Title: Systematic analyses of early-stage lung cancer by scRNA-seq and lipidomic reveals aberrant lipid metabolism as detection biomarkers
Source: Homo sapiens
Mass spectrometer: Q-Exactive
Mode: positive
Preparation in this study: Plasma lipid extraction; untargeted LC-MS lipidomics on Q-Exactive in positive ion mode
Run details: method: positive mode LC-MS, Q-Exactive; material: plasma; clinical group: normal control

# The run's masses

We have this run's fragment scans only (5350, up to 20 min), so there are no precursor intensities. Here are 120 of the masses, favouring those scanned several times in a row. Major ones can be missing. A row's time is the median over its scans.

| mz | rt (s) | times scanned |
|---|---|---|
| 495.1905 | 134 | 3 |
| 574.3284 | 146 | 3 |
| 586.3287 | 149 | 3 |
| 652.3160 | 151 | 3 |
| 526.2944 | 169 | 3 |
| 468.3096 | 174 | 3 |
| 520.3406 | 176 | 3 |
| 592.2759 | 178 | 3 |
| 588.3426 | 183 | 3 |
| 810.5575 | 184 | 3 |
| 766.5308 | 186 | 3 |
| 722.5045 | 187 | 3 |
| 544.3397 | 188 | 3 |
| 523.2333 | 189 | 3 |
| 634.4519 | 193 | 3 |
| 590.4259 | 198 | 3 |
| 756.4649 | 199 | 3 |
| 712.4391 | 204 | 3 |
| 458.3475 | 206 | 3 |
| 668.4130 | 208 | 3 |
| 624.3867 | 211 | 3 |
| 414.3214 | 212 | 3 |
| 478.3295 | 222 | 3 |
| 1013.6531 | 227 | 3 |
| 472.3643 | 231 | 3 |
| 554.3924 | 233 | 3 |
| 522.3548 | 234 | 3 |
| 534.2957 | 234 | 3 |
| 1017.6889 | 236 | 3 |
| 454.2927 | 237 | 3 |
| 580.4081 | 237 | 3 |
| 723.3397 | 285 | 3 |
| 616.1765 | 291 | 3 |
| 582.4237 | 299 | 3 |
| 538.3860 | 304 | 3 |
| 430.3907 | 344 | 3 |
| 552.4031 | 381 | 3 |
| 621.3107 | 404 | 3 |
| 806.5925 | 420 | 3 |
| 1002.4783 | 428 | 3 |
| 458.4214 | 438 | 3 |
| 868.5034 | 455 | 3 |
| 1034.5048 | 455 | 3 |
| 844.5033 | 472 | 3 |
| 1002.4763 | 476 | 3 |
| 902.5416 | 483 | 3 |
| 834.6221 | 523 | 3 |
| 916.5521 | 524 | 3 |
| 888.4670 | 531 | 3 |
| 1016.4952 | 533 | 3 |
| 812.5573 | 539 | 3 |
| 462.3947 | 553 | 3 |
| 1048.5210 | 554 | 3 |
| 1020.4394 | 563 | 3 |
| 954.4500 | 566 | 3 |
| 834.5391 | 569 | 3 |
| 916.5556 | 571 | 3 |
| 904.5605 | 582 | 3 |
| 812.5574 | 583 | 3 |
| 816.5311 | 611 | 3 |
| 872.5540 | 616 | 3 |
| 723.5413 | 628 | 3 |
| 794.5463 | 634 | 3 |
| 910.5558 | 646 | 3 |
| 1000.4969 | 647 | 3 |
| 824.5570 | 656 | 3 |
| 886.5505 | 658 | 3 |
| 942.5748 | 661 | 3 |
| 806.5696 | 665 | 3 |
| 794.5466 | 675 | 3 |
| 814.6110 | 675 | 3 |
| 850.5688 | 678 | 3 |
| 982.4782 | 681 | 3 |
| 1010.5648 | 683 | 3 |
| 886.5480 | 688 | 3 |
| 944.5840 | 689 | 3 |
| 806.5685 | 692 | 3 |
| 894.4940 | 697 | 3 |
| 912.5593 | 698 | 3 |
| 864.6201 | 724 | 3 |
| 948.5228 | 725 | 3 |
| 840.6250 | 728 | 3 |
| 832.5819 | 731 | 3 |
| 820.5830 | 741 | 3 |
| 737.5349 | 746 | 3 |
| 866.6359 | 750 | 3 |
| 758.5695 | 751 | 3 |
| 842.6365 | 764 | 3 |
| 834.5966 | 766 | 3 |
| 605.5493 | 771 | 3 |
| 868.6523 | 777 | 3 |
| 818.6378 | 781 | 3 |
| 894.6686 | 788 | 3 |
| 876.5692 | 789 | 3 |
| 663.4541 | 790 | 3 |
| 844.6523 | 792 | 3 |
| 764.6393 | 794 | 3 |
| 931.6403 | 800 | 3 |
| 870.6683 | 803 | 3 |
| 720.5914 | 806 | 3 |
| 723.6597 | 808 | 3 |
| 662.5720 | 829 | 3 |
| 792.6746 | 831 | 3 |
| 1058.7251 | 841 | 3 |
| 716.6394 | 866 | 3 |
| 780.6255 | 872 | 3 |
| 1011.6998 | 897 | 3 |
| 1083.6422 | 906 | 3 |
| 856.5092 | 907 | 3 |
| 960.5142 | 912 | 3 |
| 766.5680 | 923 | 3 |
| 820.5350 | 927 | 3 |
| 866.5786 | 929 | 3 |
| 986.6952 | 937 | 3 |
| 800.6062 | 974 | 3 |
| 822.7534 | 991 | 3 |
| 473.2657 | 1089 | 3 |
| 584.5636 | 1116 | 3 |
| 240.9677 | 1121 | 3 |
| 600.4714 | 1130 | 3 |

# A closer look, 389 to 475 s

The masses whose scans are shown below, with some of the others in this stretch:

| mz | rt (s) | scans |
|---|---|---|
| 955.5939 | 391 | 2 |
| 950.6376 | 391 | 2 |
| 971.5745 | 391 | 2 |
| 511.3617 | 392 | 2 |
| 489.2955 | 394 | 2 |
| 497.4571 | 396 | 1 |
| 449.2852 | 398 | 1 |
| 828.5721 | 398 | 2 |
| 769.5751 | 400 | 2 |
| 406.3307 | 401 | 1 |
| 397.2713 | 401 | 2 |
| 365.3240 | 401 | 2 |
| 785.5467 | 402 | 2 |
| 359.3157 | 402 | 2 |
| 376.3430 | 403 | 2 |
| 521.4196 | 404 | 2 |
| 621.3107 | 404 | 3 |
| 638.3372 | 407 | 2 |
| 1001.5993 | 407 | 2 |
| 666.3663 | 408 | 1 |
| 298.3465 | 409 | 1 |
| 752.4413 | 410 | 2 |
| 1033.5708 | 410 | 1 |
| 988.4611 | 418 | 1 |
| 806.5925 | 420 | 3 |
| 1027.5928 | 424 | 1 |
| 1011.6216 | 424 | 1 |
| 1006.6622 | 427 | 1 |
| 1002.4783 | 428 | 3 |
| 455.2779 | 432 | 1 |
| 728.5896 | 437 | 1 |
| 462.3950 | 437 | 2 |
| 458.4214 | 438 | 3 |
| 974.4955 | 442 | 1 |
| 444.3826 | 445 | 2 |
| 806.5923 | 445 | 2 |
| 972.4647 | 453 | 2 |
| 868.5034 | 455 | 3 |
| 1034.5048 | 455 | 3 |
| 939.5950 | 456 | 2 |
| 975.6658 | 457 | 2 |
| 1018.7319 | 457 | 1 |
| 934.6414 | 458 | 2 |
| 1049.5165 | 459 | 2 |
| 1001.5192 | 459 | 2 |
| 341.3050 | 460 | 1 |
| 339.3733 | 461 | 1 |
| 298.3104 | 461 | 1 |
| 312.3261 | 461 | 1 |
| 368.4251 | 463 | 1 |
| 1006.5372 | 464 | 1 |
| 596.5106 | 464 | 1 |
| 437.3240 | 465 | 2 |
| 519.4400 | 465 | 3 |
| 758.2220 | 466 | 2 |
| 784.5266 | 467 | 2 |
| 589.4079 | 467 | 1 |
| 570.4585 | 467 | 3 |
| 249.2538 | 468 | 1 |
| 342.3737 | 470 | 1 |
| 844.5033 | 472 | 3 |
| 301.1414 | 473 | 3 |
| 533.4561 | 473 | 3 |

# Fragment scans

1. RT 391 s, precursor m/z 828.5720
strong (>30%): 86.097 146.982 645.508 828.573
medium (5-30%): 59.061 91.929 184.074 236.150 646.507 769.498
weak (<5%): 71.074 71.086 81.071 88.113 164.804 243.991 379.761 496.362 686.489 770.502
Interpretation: Neutral losses: C3H9N to 769.498. Assigned product ions: 769.498 C40H75NaO10P+, 236.150 C10H22NO5+, 146.982 C2H5NaO4P+, 88.113 C5H14N+, 86.097 C5H12N+. A weak lead: PC 35:1;O2, C43H84NO10P, [M+Na]+. Confidence 0.58.

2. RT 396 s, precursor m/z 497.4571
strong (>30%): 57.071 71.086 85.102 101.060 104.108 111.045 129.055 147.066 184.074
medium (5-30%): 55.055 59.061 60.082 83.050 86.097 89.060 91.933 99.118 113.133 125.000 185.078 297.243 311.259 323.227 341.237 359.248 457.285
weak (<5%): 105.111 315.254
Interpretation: Low-mass fragments fit 104.108 C5H14NO+, 86.097 C5H12N+, 85.102 C6H13+, 71.086 C5H11+, 57.071 C4H9+. Often a marker: 104.108 (choline); isomers are possible.

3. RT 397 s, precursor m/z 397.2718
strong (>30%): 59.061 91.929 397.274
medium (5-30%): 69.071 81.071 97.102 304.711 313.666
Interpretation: Ion formula C21H42KO4+; adduct and structure open. Another ion of the same compound would help confirm this. Much of the strong signal is not assigned to this ion.

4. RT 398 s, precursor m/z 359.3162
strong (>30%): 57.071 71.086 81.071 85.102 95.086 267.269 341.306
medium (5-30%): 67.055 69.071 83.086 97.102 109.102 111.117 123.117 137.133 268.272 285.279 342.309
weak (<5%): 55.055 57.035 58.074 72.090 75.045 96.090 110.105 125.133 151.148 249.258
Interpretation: Peaks explained: 341.306 C21H41O3+, 95.086 C7H11+, 71.086 C5H11+. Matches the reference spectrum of MG 18:0: C21H42O4, ion [M+H]+.

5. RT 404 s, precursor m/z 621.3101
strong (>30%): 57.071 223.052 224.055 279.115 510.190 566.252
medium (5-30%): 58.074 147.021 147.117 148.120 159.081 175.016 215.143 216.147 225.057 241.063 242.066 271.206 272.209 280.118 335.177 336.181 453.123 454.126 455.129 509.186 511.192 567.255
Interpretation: Ion formula C33H51O7P2+; adduct and structure open. This scan alone may not settle the call.

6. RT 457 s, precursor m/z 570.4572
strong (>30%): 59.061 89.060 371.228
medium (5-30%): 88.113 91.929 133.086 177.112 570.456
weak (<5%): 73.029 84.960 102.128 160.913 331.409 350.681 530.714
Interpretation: Tentative composition C29H64NO9+. This spectrum alone may not be enough to confirm it. Confidence 0.66.

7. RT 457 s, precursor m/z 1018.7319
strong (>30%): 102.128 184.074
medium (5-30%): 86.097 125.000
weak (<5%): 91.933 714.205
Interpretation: Low-mass fragments fit 102.128 C6H16N+, 86.097 C5H12N+.

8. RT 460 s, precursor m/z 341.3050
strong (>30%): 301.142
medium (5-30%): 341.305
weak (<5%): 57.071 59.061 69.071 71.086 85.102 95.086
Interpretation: Ion formula C21H41O3+; adduct and structure open. May be an in-source fragment. Much of the strong signal is not assigned to this ion.

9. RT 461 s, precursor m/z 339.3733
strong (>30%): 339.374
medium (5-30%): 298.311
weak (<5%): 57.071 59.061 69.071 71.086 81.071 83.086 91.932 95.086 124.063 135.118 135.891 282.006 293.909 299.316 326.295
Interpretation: Low-mass fragments fit 95.086 C7H11+, 81.071 C6H9+, 69.071 C5H9+, 59.061 C2H7N2+, 57.071 C4H9+.

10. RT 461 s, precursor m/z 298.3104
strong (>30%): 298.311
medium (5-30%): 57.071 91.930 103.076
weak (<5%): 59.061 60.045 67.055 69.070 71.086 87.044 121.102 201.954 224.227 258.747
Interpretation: Fragments: 71.086 C5H11+, 67.055 C5H7+, 57.071 C4H9+. Ion formula C19H40NO+; adduct and structure open. Confidence 0.90.

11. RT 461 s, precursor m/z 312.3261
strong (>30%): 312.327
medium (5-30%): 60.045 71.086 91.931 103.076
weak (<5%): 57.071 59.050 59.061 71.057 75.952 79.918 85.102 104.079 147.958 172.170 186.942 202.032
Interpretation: Tentative composition C20H42NO+. This scan alone may not settle the call. Confidence 0.74.

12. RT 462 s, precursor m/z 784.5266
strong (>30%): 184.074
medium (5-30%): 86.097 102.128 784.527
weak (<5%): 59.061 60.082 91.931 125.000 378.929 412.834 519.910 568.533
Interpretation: Low-mass fragments fit 102.128 C6H16N+, 86.097 C5H12N+.

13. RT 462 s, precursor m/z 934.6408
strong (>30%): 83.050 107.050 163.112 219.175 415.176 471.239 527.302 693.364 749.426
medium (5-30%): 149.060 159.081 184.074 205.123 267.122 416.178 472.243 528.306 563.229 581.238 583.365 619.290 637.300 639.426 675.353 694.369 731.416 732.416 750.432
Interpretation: Fragments: 527.302 C31H43O7+, 415.176 C23H27O7+, 219.175 C15H23O+, 163.112 C11H15O+. Likely CC(C)(C)c1cc(CCC(=O)OCC(CO)(COC(=O)CCc2cc(C(C)(C)C)c(O)c(C(C)(C)C)c2)COC(=O)CCc2cc(C(C)(C)C)c(O)c(C(C)(C)C)c2)cc(C(C)(C)C)c1O (C56H84O10, [M+NH4]+). Confidence 0.75.
Ranked candidates for C56H84O10 [M+NH4]+:
0.75 CC(C)(C)c1cc(CCC(=O)OCC(CO)(COC(=O)CCc2cc(C(C)(C)C)c(O)c(C(C)(C)C)c2)COC(=O)CCc2cc(C(C)(C)C)c(O)c(C(C)(C)C)c2)cc(C(C)(C)C)c1O
0.25 other

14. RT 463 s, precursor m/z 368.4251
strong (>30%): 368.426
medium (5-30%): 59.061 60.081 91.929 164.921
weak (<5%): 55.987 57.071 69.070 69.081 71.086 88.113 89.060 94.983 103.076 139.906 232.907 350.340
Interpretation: Fragment formulas: 88.113 C5H14N+, 60.081 C3H10N+, 57.071 C4H9+. Ion C25H54N+, likely [M]+ of C25H54N; structure open.

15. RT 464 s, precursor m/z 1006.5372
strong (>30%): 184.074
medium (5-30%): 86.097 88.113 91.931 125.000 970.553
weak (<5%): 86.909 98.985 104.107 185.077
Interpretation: Low-mass fragments fit 88.113 C5H14N+, 86.097 C5H12N+.

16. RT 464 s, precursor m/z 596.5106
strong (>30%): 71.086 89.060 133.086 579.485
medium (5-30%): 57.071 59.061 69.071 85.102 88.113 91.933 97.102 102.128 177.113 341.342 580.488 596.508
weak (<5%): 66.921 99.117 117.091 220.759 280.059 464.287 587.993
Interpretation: Neutral losses: NH3 to 579.485. Assigned ions: 579.485 C32H67O8+, 71.086 C5H11+, 57.071 C4H9+. Tentatively CCCCCCCCCCCCCCCCCCOCCOCCOCCOCCOCCOCCOCCO or a related isomer (C32H66O8, [M+NH4]+). Confidence 0.59.

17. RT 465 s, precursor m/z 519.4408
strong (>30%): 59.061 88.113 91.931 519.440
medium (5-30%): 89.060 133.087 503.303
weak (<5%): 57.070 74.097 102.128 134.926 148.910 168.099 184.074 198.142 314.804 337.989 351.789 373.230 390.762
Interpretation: Tentative composition C31H60NaO4+. Another ion of the same compound would help confirm this. Much of the strong signal is not assigned to this ion.

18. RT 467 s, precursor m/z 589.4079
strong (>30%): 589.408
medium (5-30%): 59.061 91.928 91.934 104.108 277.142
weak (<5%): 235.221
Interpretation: Tentative composition C33H58NaO7+. Another ion of the same compound would help confirm this.

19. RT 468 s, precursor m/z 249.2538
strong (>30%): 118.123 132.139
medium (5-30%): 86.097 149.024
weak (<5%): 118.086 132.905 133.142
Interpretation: Low-mass fragments fit 132.139 C7H18NO+, 118.123 C6H16NO+.

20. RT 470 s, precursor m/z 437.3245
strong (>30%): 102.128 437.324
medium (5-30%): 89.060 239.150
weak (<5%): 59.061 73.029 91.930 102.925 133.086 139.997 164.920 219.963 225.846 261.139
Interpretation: Low-mass fragments fit 102.128 C6H16N+, 89.060 C4H9O2+. Often a marker: 89.060 (polyethylene glycol unit); isomers are possible.

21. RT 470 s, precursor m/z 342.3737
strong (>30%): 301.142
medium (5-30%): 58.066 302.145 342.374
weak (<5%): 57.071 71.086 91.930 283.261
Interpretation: Tentative composition C22H48NO+. This spectrum alone may not be enough to confirm it. Much of the strong signal is not assigned to this ion.

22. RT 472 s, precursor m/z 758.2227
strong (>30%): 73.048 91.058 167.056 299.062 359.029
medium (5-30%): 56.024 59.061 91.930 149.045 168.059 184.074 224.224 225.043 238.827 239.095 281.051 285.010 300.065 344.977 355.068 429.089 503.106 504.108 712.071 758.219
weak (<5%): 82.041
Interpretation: Reads as siloxane background ion. Confidence 0.95.

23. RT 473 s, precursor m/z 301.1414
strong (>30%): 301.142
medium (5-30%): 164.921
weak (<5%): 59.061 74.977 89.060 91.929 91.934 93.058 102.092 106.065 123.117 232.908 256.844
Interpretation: Low-mass fragments fit 123.117 C9H15+, 89.060 C4H9O2+, 59.061 C2H7N2+. Often a marker: 89.060 (polyethylene glycol unit); isomers are possible.

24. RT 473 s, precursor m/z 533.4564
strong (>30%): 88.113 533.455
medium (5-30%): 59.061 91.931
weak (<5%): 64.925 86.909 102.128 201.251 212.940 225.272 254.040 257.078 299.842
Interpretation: Ion formula C32H62NaO4+; adduct and structure open. Another ion of the same compound would help confirm this. Much of the strong signal is not assigned to this ion.

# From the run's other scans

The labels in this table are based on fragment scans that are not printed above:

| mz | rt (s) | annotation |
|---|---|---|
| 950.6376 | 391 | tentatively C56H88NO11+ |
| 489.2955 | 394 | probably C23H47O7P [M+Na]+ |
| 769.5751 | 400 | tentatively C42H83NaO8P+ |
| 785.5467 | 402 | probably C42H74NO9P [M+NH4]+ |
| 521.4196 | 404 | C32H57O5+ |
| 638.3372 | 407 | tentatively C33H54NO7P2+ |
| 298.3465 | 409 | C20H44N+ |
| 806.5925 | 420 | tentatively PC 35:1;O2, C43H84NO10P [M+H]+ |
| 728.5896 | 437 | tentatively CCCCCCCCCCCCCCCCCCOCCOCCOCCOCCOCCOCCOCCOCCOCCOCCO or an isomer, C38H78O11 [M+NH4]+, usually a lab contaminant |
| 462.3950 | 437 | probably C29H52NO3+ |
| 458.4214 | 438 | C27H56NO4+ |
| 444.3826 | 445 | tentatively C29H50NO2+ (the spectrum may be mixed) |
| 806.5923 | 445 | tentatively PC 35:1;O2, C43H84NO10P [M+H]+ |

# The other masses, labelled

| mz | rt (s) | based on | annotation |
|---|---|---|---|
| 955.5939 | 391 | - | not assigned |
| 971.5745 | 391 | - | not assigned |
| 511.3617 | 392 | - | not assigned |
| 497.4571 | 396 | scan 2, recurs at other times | not assigned (perhaps background, or a peak's tail) |
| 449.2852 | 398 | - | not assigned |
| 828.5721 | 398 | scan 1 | tentatively PC 35:1;O2, C43H84NO10P [M+Na]+ |
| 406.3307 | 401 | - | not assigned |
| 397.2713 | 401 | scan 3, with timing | probably [M+K]+ of the molecule that gives 359.3157 (putatively MG 18:0) |
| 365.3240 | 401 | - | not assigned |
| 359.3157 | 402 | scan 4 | putatively MG 18:0, C21H42O4 [M+H]+ |
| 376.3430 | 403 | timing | probably [M+NH4]+ of the molecule that gives 359.3157 (putatively MG 18:0) |
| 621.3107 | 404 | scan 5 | probably C33H51O7P2+ |
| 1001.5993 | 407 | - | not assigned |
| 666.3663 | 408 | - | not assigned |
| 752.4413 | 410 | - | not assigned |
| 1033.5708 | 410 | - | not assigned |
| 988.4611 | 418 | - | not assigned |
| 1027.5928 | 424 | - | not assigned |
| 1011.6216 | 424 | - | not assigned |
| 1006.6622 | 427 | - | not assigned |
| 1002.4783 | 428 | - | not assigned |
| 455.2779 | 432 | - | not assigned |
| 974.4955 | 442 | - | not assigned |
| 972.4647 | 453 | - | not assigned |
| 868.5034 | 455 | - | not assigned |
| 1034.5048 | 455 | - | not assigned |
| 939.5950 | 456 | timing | probably [M+Na]+ of the molecule that gives 934.6414 (C56H84O10), usually a lab contaminant |
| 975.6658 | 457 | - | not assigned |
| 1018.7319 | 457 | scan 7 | not assigned |
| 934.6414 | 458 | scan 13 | likely CC(C)(C)c1cc(CCC(=O)OCC(CO)(COC(=O)CCc2cc(C(C)(C)C)c(O)c(C(C)(C)C)c2)COC(=O)CCc2cc(C(C)(C)C)c(O)c(C(C)(C)C)c2)cc(C(C)(C)C)c1O, C56H84O10 [M+NH4]+, usually a lab contaminant |
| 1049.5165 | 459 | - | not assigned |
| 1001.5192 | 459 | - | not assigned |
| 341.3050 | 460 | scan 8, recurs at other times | probably C21H41O3+ (the spectrum may be mixed) (perhaps background, or a peak's tail) |
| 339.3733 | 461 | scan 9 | not assigned |
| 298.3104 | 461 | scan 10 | C19H40NO+ |
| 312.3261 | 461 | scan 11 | tentatively C20H42NO+ |
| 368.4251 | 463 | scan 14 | probably C25H54N [M]+ |
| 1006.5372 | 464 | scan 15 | not assigned |
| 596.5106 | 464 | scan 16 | tentatively CCCCCCCCCCCCCCCCCCOCCOCCOCCOCCOCCOCCOCCO or an isomer, C32H66O8 [M+NH4]+, usually a lab contaminant |
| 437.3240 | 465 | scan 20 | not assigned |
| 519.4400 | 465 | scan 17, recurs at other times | tentatively C31H60NaO4+ (the spectrum may be mixed) (perhaps background, or a peak's tail) |
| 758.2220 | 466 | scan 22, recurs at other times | probably a siloxane background ion (perhaps background, or a peak's tail) |
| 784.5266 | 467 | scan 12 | not assigned |
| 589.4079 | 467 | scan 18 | tentatively C33H58NaO7+ |
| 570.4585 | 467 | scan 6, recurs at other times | tentatively C29H64NO9+ (perhaps background, or a peak's tail) |
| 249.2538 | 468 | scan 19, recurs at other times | not assigned (perhaps background, or a peak's tail) |
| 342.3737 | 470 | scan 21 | tentatively C22H48NO+ (the spectrum may be mixed) |
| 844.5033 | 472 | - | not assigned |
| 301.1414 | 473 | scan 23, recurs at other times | not assigned (perhaps background, or a peak's tail) |
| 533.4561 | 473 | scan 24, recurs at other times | probably C32H62NaO4+ (the spectrum may be mixed) (perhaps background, or a peak's tail) |

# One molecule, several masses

- At 402 s, 3 masses probably come from one molecule, putatively MG 18:0 (C21H42O4): 359.3157 [M+H]+, 376.3430 [M+NH4]+ and 397.2713 [M+K]+.
- At 458 s, 2 masses probably come from one molecule, likely CC(C)(C)c1cc(CCC(=O)OCC(CO)(COC(=O)CCc2cc(C(C)(C)C)c(O)c(C(C)(C)C)c2)COC(=O)CCc2cc(C(C)(C)C)c(O)c(C(C)(C)C)c2)cc(C(C)(C)C)c1O (C56H84O10), usually a lab contaminant: 934.6414 [M+NH4]+ and 939.5950 [M+Na]+.